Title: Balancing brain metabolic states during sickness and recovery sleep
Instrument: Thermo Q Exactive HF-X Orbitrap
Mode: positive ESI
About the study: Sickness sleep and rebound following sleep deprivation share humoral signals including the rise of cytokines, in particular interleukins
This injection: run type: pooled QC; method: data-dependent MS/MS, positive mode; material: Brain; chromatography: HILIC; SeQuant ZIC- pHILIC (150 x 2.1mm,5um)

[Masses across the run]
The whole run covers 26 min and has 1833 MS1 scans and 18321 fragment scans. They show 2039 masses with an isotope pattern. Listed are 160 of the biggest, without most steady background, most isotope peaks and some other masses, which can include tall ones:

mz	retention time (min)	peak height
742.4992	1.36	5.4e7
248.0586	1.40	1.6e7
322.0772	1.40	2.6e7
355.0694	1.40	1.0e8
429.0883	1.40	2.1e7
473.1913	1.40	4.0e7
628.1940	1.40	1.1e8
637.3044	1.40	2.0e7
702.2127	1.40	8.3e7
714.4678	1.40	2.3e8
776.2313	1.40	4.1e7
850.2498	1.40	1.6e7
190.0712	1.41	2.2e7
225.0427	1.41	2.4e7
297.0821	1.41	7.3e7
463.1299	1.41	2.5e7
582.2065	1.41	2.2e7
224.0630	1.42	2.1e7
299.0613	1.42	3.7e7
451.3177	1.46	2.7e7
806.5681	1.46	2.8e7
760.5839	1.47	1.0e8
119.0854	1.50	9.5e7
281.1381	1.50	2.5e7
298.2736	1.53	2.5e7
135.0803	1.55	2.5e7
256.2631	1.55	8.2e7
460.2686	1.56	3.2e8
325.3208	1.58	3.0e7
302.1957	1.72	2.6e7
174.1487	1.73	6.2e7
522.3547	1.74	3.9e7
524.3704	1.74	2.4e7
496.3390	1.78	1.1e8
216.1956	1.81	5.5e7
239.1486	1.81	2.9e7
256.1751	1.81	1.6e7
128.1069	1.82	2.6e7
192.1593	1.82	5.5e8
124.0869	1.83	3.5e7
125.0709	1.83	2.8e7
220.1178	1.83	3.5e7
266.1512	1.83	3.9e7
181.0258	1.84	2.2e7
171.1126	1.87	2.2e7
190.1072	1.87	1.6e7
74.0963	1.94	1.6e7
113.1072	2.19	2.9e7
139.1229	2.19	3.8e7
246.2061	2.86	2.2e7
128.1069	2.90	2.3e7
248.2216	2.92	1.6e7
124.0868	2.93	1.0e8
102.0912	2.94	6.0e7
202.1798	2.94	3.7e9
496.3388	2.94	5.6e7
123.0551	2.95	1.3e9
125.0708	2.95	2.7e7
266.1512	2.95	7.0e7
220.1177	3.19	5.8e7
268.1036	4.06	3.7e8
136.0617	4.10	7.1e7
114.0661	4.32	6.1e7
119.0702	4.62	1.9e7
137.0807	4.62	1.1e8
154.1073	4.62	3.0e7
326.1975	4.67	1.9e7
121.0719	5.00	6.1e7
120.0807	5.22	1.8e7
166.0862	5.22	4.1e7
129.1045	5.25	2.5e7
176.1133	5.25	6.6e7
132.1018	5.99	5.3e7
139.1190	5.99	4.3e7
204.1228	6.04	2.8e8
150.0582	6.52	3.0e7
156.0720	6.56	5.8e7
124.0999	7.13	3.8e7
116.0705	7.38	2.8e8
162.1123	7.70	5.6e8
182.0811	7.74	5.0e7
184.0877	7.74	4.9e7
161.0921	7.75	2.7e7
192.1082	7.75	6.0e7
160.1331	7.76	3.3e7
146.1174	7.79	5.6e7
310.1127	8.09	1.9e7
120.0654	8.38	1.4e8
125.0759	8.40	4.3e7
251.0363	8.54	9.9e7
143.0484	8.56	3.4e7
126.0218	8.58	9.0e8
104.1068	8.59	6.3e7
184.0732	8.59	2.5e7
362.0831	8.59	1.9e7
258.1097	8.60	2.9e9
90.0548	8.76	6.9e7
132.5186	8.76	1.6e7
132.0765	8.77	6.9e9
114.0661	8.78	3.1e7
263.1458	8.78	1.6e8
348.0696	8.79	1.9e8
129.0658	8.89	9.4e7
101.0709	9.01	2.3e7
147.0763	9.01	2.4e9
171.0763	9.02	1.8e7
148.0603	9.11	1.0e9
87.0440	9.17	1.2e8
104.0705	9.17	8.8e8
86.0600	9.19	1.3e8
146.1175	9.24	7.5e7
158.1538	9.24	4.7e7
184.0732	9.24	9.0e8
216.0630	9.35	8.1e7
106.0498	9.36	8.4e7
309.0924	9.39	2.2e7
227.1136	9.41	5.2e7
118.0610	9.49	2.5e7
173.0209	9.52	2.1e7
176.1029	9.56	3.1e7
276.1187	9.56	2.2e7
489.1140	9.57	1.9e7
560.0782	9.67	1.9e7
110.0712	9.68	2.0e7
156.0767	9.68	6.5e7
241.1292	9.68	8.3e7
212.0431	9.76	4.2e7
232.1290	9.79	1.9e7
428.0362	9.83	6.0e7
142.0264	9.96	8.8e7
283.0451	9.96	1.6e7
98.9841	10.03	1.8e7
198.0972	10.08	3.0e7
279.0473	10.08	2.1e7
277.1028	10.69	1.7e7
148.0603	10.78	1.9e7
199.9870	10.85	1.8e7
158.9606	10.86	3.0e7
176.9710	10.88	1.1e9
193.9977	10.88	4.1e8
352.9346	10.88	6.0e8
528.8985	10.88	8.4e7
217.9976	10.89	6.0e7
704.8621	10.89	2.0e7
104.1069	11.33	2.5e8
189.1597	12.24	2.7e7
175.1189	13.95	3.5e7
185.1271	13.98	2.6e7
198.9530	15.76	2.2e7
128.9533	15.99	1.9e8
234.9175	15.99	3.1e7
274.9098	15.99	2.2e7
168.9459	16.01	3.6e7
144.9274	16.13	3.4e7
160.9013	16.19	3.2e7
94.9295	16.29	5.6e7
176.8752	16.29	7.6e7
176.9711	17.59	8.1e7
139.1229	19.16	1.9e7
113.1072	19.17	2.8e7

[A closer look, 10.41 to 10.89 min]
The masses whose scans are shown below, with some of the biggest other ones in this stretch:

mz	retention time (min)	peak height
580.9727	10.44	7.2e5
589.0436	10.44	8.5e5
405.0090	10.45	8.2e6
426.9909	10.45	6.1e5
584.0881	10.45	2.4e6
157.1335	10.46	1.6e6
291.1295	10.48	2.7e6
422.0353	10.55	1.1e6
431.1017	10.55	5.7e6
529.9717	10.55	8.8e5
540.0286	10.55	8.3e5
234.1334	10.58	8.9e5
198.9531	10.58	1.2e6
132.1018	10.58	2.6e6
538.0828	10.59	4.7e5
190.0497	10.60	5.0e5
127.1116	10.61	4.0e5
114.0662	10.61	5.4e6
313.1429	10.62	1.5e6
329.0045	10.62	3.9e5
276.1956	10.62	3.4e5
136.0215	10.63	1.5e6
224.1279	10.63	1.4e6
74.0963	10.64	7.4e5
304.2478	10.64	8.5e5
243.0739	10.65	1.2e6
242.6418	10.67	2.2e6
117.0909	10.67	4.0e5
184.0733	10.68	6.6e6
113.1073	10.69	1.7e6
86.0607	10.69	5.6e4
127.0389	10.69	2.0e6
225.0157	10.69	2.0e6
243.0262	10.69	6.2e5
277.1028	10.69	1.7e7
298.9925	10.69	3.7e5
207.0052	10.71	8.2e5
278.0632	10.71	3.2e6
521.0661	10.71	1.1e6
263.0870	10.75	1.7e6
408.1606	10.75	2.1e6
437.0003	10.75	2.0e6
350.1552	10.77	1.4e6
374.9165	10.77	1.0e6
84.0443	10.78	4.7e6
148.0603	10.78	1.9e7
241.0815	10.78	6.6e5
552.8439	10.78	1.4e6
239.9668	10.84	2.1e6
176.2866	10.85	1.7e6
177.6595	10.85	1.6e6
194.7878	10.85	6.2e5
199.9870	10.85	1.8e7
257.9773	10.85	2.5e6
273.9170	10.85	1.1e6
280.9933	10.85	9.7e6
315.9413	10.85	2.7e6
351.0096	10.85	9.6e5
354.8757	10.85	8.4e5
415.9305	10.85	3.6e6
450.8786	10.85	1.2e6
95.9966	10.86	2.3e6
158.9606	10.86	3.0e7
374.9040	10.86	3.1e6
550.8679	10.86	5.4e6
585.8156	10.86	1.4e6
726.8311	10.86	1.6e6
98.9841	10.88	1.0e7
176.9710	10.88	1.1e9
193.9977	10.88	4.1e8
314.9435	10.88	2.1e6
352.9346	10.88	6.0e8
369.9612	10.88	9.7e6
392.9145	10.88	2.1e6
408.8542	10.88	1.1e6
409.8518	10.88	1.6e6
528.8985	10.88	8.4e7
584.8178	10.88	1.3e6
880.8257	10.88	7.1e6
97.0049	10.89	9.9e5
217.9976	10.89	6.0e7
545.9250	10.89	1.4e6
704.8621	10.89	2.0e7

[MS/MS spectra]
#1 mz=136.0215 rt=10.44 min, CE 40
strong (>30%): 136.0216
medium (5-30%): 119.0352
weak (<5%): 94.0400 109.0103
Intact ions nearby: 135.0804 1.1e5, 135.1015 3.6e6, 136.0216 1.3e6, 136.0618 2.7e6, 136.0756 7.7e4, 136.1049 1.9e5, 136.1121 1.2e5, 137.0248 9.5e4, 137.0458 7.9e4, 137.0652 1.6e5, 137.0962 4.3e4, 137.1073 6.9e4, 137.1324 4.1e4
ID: Best ion formula, uncertain: C7H6NS+. The spectrum may be mixed.

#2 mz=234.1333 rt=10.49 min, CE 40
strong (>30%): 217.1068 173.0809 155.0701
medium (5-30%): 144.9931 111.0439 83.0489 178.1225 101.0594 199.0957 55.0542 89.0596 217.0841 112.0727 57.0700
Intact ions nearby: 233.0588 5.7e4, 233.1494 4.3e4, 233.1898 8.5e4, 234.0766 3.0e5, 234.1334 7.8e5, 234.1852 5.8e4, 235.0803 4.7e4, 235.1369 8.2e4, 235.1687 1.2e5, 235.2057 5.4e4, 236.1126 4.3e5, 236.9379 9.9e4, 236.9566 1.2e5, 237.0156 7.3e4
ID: Composition C10H20NO5+; not identified further. (p = 1.00).
Peak formulas, by exact mass: 55.0542 C4H7+; 57.0700 C4H9+; 83.0489 C5H7O+; 89.0596 C4H9O2+; 101.0594 C5H9O2+; 111.0439 C6H7O2+; 155.0701 C8H11O3+; 173.0809 C8H13O4+; 199.0957 C10H15O4+; 217.1068 C10H17O5+

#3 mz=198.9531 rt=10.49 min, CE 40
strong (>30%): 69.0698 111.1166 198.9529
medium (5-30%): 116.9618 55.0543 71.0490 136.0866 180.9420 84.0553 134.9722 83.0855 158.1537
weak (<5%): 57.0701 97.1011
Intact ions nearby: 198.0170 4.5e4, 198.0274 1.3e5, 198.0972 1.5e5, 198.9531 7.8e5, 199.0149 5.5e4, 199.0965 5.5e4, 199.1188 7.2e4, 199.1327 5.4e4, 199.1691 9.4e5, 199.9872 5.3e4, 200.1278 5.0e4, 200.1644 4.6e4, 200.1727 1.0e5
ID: Composition CH6NaO6P2+; not identified further. Much of the strong signal is not assigned to this ion. The spectrum may be mixed.

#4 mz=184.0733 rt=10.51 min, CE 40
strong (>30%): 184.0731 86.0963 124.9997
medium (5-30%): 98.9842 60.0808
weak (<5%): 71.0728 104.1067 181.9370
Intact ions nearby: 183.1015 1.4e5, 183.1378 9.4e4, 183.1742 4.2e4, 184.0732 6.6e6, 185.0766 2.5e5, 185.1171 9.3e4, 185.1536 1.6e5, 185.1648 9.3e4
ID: Composition C5H15NO4P+; not identified further. (p = 1.00).
Peak formulas, by exact mass: 60.0808 C3H10N+; 86.0963 C5H12N+; 98.9842 H4O4P+; 104.1067 C5H14NO+; 124.9997 C2H6O4P+; 184.0731 C5H15NO4P+ precursor

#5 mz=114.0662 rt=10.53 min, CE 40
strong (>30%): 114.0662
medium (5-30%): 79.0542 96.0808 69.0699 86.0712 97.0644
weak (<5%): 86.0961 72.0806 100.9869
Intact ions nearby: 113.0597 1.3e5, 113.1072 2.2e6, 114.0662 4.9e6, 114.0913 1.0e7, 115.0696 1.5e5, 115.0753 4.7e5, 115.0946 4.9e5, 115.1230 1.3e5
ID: Composition C4H8N3O+; not identified further. This ion alone may not settle the call. The spectrum may be mixed.

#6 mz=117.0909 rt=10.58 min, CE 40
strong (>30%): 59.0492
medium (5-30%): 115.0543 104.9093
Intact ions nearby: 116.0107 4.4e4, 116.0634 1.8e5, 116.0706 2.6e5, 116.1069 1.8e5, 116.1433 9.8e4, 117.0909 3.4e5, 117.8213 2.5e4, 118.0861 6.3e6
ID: Composition C6H13O2+; not identified further. (p = 1.00).
Peak formulas, by exact mass: 59.0492 C3H7O+

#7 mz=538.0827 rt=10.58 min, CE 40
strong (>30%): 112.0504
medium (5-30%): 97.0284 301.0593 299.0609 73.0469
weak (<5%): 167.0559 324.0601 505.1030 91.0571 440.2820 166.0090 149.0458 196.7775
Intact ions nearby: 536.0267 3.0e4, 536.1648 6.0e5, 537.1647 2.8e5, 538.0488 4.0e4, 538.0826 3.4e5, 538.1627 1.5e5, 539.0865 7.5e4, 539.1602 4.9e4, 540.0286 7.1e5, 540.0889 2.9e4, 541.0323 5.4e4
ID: Ion C14H26N3O15P2+, likely [M+H]+ of C14H25N3O15P2; structure open. (p = 0.88). Class: Pyrimidine nucleotides.
Peak formulas, by exact mass: 97.0284 C5H5O2+; 112.0504 C4H6N3O+; 299.0609 C9H15O11+; 301.0593 C9H19O7P2+; 324.0601 C7H20NO9P2+

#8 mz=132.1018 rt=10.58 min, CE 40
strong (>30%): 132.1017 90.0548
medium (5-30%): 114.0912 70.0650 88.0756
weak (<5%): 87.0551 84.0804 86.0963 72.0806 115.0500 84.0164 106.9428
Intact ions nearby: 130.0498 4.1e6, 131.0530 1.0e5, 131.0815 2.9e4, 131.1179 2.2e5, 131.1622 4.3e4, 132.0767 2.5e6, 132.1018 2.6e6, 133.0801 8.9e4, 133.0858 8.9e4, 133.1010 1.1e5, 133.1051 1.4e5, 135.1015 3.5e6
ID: Tentatively 4-(2-Hydroxyethyl)morpholine, OCCN1CCOCC1 or a related isomer (C6H13NO2, [M+H]+). (p = 0.51).
Peak formulas, by exact mass: 70.0650 C4H8N+; 84.0804 C5H10N+; 88.0756 C4H10NO+; 90.0548 C3H8NO2+; 114.0912 C6H12NO+; 132.1017 C6H14NO2+ precursor

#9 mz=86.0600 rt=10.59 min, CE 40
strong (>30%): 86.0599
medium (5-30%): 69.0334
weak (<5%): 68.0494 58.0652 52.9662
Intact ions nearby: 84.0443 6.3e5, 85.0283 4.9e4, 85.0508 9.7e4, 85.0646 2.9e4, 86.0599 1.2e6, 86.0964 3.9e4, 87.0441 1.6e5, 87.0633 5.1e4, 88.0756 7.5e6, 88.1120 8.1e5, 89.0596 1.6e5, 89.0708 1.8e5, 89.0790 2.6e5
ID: Tentatively 2-Pyrrolidinone, OC1=NCCC1 or a related isomer (C4H7NO, [M+H]+). (p = 0.67).
Ranked candidates: 2-Pyrrolidinone, OC1=NCCC1 as [M+H]+: 0.33; gamma-Aminobutyric acid, NCCCC(=O)O as [M+H-H2O]+: 0.05; something else: 0.62
Peak formulas, by exact mass: 58.0652 C3H8N+; 68.0494 C4H6N+; 69.0334 C4H5O+; 86.0599 C4H8NO+ precursor

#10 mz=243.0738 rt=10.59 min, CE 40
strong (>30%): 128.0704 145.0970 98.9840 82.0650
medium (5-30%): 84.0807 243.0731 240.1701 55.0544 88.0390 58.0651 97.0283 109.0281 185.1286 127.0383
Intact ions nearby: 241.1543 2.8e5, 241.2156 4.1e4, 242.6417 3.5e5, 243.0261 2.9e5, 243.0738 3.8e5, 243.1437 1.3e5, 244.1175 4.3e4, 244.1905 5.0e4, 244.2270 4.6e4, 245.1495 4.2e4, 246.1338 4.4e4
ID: Ion C6H16N2O6P+, likely [M+H]+ of C6H15N2O6P; structure open. (p = 0.96). Class: Carboxylic acids and derivatives.
Ranked candidates for C6H15N2O6P [M+H]+: 5-phosphonooxy-lysine, NCC(CCC(N)C(=O)O)OP(=O)(O)O: 0.33; something else: 0.67
Peak formulas, by exact mass: 55.0544 C4H7+; 58.0651 C3H8N+; 82.0650 C5H8N+; 84.0807 C5H10N+; 88.0390 C3H6NO2+; 97.0283 C5H5O2+; 98.9840 H4O4P+; 109.0281 C6H5O2+; 127.0383 C6H7O3+; 128.0704 C6H10NO2+; 145.0970 C6H13N2O2+; 243.0731 C6H16N2O6P+ precursor

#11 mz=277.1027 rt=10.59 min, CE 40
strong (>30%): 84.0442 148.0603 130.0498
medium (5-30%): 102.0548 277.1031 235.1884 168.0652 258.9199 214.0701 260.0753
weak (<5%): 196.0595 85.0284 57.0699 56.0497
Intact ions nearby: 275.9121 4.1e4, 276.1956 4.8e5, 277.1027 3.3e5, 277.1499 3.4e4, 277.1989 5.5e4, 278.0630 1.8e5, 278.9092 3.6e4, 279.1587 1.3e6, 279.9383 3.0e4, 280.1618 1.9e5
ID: Neutral formula C10H16N2O7 ([M+H]+); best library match .gamma.-Glutamyl-L-glutamic Acid, SMILES C(CC(NC(=O)CCC(N)C(=O)O)C(=O)O)C(=O)O. Compound class: Organic acids and derivatives > Carboxylic acids and derivatives.
Peak formulas, by exact mass: 56.0497 C3H6N+; 84.0442 C4H6NO+; 85.0284 C4H5O2+; 102.0548 C4H8NO2+ from *CCC(N)C(=O)O; 130.0498 C5H8NO3+ from *C(=O)CCC(N)C(=O)O; 148.0603 C5H10NO4+ from *NC(CCC(=O)O)C(=O)O; 168.0652 C8H10NO3+; 196.0595 C9H10NO4+; 214.0701 C9H12NO5+; 260.0753 C10H14NO7+; 277.1031 C10H17N2O7+ precursor

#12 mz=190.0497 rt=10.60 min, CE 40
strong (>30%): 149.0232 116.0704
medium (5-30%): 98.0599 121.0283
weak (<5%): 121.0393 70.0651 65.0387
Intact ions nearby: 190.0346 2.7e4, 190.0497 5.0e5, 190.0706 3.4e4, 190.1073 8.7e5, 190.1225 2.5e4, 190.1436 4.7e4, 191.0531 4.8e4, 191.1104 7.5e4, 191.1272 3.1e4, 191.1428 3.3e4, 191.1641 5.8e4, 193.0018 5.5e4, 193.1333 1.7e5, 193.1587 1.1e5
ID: Best ion formula, uncertain: C10H8NO3+. (p = 0.86) The spectrum may be mixed.
Peak formulas, by exact mass: 121.0283 C7H5O2+; 149.0232 C8H5O3+

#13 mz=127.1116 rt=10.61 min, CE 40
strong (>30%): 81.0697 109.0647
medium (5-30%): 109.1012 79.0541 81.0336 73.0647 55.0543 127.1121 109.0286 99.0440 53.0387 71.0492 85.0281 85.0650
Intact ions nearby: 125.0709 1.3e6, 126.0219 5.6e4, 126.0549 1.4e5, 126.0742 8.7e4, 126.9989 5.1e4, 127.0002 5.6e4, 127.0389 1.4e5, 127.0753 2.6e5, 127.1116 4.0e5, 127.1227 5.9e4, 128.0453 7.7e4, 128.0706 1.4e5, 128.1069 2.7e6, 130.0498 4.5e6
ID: Ion C8H15O+, likely [M+H]+ of C8H14O; structure open. (p = 0.87) The spectrum may be mixed.
Peak formulas, by exact mass: 53.0387 C4H5+; 55.0543 C4H7+; 71.0492 C4H7O+; 73.0647 C4H9O+; 79.0541 C6H7+; 81.0697 C6H9+; 85.0650 C5H9O+; 109.1012 C8H13+; 127.1121 C8H15O+ precursor

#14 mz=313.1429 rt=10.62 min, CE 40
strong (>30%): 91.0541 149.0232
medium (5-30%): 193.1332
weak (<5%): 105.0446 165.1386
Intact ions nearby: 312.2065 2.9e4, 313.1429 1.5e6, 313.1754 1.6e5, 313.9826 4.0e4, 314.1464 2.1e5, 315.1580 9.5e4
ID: [M+H]+ of C19H20O4; probably Benzyl butyl phthalate, CCCCOC(=O)c1ccccc1C(=O)OCc1ccccc1 or a near isomer. (p = 0.86). Class: Benzene and substituted derivatives.
Peak formulas, by exact mass: 91.0541 C7H7+; 149.0232 C8H5O3+

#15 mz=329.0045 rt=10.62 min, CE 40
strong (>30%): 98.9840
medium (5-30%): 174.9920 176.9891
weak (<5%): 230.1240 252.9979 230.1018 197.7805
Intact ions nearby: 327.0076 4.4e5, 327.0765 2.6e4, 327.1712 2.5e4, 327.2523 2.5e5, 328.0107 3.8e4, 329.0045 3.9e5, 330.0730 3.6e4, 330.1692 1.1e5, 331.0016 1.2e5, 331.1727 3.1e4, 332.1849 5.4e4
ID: Best ion formula, uncertain: C9H19Cl3O4P+. The selected precursor is its M+2 isotope peak. (p = 0.71)

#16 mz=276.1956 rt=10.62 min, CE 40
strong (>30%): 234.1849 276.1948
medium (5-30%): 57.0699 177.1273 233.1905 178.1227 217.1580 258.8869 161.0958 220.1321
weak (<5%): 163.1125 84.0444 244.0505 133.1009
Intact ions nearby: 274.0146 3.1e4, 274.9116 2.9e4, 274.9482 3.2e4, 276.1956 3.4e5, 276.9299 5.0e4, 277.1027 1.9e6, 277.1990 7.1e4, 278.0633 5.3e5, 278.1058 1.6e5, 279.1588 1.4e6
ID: Composition C17H26NO2+; not identified further. (p = 0.93).
Peak formulas, by exact mass: 57.0699 C4H9+; 84.0444 C4H6NO+; 161.0958 C11H13O+; 163.1125 C11H15O+; 177.1273 C12H17O+; 178.1227 C11H16NO+; 217.1580 C15H21O+; 220.1321 C13H18NO2+; 233.1905 C16H25O+; 234.1849 C15H24NO+; 276.1948 C17H26NO2+ precursor

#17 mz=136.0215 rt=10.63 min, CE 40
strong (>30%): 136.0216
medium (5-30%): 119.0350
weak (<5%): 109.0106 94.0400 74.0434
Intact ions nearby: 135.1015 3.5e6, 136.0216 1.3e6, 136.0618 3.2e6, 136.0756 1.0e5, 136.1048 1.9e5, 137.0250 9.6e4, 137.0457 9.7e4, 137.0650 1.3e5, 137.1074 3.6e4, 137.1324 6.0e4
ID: Best ion formula, uncertain: C7H6NS+. The spectrum may be mixed.

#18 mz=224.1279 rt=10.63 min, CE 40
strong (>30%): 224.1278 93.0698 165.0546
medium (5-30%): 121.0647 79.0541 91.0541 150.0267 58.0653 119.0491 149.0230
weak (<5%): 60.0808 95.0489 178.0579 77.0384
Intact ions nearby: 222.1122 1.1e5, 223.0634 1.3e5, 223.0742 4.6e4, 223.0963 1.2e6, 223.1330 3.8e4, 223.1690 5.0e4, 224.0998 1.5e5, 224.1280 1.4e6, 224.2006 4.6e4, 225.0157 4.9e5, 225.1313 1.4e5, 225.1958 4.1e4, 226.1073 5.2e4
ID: Composition C12H18NO3+; not identified further. (p = 1.00).
Ranked candidates for C12H18NO3 [M]+: tyrosine betaine, C[N+](C)(C)C(Cc1ccc(O)cc1)C(=O)O: 0.10; C[N+](C)(C)CC(OC(=O)O)c1ccccc1 (in silico): 0.05; something else: 0.85
Peak formulas, by exact mass: 58.0653 C3H8N+; 60.0808 C3H10N+; 77.0384 C6H5+; 79.0541 C6H7+; 91.0541 C7H7+; 93.0698 C7H9+; 95.0489 C6H7O+; 119.0491 C8H7O+; 121.0647 C8H9O+; 165.0546 C9H9O3+; 224.1278 C12H18NO3+ precursor

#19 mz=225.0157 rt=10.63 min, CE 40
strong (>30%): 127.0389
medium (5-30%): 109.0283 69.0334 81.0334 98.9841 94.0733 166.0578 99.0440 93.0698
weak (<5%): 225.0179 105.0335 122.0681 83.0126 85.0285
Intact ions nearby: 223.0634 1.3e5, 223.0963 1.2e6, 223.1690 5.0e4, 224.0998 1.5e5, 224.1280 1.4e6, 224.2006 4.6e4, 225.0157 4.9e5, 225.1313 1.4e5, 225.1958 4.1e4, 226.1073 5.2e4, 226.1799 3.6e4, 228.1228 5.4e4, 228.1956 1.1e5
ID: Composition C6H10O7P+; not identified further. (p = 1.00).
Peak formulas, by exact mass: 69.0334 C4H5O+; 81.0334 C5H5O+; 98.9841 H4O4P+; 99.0440 C5H7O2+; 109.0283 C6H5O2+; 127.0389 C6H7O3+; 225.0179 C6H10O7P+ precursor

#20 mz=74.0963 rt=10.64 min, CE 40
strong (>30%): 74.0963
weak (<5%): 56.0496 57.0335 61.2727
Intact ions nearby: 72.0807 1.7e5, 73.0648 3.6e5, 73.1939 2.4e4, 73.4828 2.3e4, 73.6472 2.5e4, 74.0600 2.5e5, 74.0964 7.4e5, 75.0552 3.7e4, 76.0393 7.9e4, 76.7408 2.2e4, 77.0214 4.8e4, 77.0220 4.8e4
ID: Composition C4H12N+; not identified further.

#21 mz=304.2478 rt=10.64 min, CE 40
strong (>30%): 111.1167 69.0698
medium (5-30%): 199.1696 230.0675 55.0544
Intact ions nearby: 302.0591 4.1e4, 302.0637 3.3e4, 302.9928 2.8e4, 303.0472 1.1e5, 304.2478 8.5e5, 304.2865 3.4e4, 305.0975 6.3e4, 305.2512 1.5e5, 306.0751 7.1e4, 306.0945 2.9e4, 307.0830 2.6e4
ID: Composition C16H34NO4+; not identified further. (p = 1.00). Class: Carboxylic acids and derivatives.
Peak formulas, by exact mass: 55.0544 C4H7+; 69.0698 C5H9+; 111.1167 C8H15+; 199.1696 C12H23O2+

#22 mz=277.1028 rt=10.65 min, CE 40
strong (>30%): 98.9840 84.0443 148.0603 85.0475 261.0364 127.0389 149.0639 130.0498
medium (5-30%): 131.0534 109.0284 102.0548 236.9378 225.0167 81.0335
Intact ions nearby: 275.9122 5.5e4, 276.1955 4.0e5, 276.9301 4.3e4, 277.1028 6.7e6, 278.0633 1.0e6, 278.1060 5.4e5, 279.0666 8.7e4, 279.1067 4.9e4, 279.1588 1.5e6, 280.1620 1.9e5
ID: Composition C10H17N2O7+; not identified further. This scan alone may not settle the call. Much of the strong signal is not assigned to this ion.

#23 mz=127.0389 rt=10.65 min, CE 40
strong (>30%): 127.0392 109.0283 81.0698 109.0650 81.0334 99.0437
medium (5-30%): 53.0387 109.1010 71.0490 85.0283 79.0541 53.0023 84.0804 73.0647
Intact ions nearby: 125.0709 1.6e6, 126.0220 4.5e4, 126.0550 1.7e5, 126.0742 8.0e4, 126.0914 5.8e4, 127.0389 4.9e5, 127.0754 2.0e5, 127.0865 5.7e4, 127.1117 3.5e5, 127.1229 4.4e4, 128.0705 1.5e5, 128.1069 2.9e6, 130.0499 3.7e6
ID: Appears at about the same time as scan 19, which has this ion among its fragments, so it may be a piece formed before the scan. From this scan alone: Precursor loses H2O to 109.0283, CO to 99.0437, CH2O2 to 81.0334, C2H2O3 to 53.0387. Small ions: 109.0283 C6H5O2+, 99.0437 C5H7O2+, 85.0283 C4H5O2+, 81.0334 C5H5O+, 79.0541 C6H7+, 71.0490 C4H7O+, 53.0387 C4H5+. The spectrum may be mixed.

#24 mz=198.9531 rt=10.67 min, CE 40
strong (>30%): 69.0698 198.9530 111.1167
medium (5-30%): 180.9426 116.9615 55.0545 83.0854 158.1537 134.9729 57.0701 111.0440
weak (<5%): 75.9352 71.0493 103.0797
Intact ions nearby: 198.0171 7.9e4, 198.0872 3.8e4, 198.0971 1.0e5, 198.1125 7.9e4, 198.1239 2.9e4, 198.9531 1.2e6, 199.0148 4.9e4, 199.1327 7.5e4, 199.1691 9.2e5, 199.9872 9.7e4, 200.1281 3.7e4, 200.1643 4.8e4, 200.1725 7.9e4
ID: Composition CH6NaO6P2+; not identified further. Much of the strong signal is not assigned to this ion.

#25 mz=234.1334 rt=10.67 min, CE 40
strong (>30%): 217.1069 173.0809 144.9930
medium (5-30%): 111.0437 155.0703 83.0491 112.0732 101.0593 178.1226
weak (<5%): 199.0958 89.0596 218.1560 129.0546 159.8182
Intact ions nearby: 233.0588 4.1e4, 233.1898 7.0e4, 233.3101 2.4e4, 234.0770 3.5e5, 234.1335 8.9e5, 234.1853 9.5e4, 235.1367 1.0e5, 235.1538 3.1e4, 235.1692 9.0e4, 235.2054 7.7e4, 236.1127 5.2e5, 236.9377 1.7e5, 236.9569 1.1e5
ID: Composition C10H20NO5+; not identified further. (p = 1.00).
Peak formulas, by exact mass: 83.0491 C5H7O+; 89.0596 C4H9O2+; 101.0593 C5H9O2+; 111.0437 C6H7O2+; 155.0703 C8H11O3+; 173.0809 C8H13O4+; 199.0958 C10H15O4+; 217.1069 C10H17O5+

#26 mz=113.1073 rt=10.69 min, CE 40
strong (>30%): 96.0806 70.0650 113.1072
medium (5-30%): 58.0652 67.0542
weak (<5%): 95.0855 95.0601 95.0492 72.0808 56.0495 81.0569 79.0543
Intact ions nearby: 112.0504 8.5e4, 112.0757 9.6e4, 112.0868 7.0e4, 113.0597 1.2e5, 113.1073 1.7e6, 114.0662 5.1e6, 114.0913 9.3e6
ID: Composition C6H13N2+; not identified further. (p = 1.00).
Peak formulas, by exact mass: 58.0652 C3H8N+; 67.0542 C5H7+; 70.0650 C4H8N+; 96.0806 C6H10N+; 113.1072 C6H13N2+ precursor

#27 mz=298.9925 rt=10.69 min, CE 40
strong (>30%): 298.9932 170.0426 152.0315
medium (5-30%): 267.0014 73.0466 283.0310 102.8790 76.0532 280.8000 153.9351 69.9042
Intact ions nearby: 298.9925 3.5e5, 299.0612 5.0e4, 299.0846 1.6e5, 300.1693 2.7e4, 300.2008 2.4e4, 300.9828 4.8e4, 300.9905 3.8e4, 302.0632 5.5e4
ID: Composition C6H13KO9P+; not identified further. This ion alone may not settle the call.

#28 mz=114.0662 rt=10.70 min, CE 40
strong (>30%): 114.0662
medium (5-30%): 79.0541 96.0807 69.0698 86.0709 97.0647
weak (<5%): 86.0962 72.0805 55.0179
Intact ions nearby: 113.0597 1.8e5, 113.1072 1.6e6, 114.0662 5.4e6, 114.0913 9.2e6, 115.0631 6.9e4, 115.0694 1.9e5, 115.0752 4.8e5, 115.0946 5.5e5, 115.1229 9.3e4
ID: Composition C4H8N3O+; not identified further. This ion alone may not settle the call. The spectrum may be mixed.

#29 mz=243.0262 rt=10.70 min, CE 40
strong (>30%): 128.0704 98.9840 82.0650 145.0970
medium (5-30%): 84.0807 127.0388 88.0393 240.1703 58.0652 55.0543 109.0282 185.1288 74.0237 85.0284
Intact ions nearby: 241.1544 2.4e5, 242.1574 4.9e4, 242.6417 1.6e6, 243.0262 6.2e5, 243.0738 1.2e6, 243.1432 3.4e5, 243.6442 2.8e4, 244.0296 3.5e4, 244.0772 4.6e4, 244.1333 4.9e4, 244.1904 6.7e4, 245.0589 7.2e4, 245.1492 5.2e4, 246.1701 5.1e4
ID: Small ions: 109.0282 C6H5O2+, 88.0393 C3H6NO2+, 85.0284 C4H5O2+, 82.0650 C5H8N+, 74.0237 C2H4NO2+, 58.0652 C3H8N+, 55.0543 C4H7+. The spectrum may be mixed.

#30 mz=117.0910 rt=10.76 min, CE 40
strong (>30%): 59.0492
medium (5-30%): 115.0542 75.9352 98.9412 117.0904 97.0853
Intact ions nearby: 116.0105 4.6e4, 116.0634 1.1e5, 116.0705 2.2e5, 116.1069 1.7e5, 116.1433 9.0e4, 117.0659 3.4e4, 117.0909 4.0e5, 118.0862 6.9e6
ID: Composition C6H13O2+; not identified further. (p = 1.00).
Peak formulas, by exact mass: 59.0492 C3H7O+; 117.0904 C6H13O2+ precursor

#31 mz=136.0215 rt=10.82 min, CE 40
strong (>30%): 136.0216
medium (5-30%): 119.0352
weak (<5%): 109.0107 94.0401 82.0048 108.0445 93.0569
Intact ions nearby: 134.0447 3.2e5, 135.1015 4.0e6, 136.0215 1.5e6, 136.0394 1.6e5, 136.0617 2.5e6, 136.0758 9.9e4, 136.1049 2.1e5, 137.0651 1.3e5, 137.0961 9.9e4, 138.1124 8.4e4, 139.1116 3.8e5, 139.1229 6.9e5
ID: Best ion formula, uncertain: C7H6NS+. The spectrum may be mixed.

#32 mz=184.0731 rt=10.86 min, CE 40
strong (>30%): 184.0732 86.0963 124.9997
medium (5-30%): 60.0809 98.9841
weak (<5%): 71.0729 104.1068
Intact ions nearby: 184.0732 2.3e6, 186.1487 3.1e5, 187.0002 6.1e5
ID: Composition C5H15NO4P+; not identified further. (p = 1.00).
Peak formulas, by exact mass: 60.0809 C3H10N+; 86.0963 C5H12N+; 98.9841 H4O4P+; 104.1068 C5H14NO+; 124.9997 C2H6O4P+; 184.0732 C5H15NO4P+ precursor

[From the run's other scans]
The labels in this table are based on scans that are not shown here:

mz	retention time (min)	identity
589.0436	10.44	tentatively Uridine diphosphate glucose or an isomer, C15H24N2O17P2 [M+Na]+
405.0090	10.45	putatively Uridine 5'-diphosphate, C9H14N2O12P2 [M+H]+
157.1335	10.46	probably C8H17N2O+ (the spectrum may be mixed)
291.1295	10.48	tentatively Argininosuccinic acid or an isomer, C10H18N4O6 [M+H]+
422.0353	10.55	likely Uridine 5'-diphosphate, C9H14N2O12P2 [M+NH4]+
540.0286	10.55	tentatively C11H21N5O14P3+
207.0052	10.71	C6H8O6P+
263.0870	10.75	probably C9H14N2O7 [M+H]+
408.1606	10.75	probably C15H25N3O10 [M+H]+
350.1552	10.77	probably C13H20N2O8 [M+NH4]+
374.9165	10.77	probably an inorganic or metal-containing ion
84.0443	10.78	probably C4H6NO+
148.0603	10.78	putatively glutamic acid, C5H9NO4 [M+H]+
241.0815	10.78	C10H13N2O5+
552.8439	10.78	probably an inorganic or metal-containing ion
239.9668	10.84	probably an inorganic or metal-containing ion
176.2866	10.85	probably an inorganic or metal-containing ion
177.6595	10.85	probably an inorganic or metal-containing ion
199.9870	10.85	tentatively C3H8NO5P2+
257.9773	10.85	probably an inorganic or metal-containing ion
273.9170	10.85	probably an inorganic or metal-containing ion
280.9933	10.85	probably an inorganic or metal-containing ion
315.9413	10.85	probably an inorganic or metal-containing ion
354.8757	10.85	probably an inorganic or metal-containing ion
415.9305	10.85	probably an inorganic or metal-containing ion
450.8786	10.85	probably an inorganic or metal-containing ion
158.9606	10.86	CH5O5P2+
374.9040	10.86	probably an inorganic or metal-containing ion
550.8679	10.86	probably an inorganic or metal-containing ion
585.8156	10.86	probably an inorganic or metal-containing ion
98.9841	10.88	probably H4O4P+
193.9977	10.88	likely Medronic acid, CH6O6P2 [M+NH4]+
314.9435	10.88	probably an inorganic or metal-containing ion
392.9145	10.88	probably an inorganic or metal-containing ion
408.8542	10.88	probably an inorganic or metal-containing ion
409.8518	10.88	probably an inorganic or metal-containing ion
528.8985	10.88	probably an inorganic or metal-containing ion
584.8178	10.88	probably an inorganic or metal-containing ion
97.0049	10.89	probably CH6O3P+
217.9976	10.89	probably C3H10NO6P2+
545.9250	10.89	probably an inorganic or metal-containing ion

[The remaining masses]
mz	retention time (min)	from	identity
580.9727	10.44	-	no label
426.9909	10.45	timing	probably [M+Na]+ of the molecule that gives 405.0090 (putatively Uridine 5'-diphosphate)
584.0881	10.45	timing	probably [M+NH4]+ of the molecule that gives 589.0436 (tentatively Uridine diphosphate glucose or an isomer)
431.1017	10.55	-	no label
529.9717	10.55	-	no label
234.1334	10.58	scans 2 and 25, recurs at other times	C10H20NO5+ (perhaps background, or a peak's tail)
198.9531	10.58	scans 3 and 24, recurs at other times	probably CH6NaO6P2+ (the spectrum may be mixed) (perhaps background, or a peak's tail)
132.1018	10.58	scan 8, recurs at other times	tentatively 4-(2-Hydroxyethyl)morpholine or an isomer, C6H13NO2 [M+H]+, usually a lab contaminant (perhaps background, or a peak's tail)
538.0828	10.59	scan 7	probably C14H25N3O15P2 [M+H]+
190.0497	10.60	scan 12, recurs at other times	tentatively C10H8NO3+ (the spectrum may be mixed) (perhaps background, or a peak's tail)
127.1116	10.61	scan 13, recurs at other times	probably C8H14O [M+H]+ (the spectrum may be mixed) (perhaps background, or a peak's tail)
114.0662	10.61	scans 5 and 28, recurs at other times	probably C4H8N3O+ (the spectrum may be mixed) (perhaps background, or a peak's tail)
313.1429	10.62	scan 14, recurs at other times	likely Benzyl butyl phthalate or an isomer, C19H20O4 [M+H]+, usually a lab contaminant (perhaps background, or a peak's tail)
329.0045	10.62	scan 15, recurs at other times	perhaps an isotope peak of C9H19Cl3O4P+ (perhaps background, or a peak's tail)
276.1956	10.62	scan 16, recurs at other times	C17H26NO2+ (perhaps background, or a peak's tail)
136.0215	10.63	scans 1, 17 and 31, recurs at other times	tentatively C7H6NS+ (the spectrum may be mixed) (perhaps background, or a peak's tail)
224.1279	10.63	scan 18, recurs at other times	C12H18NO3+ (perhaps background, or a peak's tail)
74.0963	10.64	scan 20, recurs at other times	probably C4H12N+ (perhaps background, or a peak's tail)
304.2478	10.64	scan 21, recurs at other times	C16H34NO4+ (perhaps background, or a peak's tail)
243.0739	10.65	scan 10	probably C6H15N2O6P [M+H]+
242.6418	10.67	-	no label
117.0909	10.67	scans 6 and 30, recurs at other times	C6H13O2+ (perhaps background, or a peak's tail)
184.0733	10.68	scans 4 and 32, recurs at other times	C5H15NO4P+ (perhaps background, or a peak's tail)
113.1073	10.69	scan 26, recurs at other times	C6H13N2+ (perhaps background, or a peak's tail)
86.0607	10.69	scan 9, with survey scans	probably an isotope peak of 84.0637, and not the ion that its scan alone suggests
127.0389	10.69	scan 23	no label
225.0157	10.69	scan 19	C6H10O7P+
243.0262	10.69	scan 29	no label
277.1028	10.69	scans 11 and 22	putatively .gamma.-Glutamyl-L-glutamic Acid, C10H16N2O7 [M+H]+
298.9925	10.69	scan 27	probably C6H13KO9P+, which with 278.0632 and 521.0661 fits [M+K]+ of C6H13O9P
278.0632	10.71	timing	probably [M+NH4]+ of the molecule that gives 298.9925 (C6H13O9P)
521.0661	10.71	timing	probably [2M+H]+ of the molecule that gives 298.9925 (C6H13O9P)
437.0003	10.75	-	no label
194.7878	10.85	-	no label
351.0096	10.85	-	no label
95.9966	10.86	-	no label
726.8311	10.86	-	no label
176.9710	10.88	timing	probably [M+H]+ of the molecule that gives 193.9977 (likely Medronic acid)
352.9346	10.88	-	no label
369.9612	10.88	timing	probably [2M+NH4]+ of the molecule that gives 193.9977 (likely Medronic acid)
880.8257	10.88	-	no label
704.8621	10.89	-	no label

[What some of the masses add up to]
- At 10.44 min, 2 masses probably come from one molecule, tentatively Uridine diphosphate glucose or an isomer (C15H24N2O17P2): 589.0436 [M+Na]+ and 584.0881 [M+NH4]+.
- At 10.45 min, 2 masses probably come from one molecule, putatively Uridine 5'-diphosphate (C9H14N2O12P2): 405.0090 [M+H]+ and 426.9909 [M+Na]+.
- At 10.69 min, 3 masses probably come from one molecule, C6H13O9P: 298.9925 [M+K]+, 278.0632 [M+NH4]+ and 521.0661 [2M+H]+.
- At 10.88 min, 3 masses probably come from one molecule, likely Medronic acid (CH6O6P2): 193.9977 [M+NH4]+, 176.9710 [M+H]+ and 369.9612 [2M+NH4]+.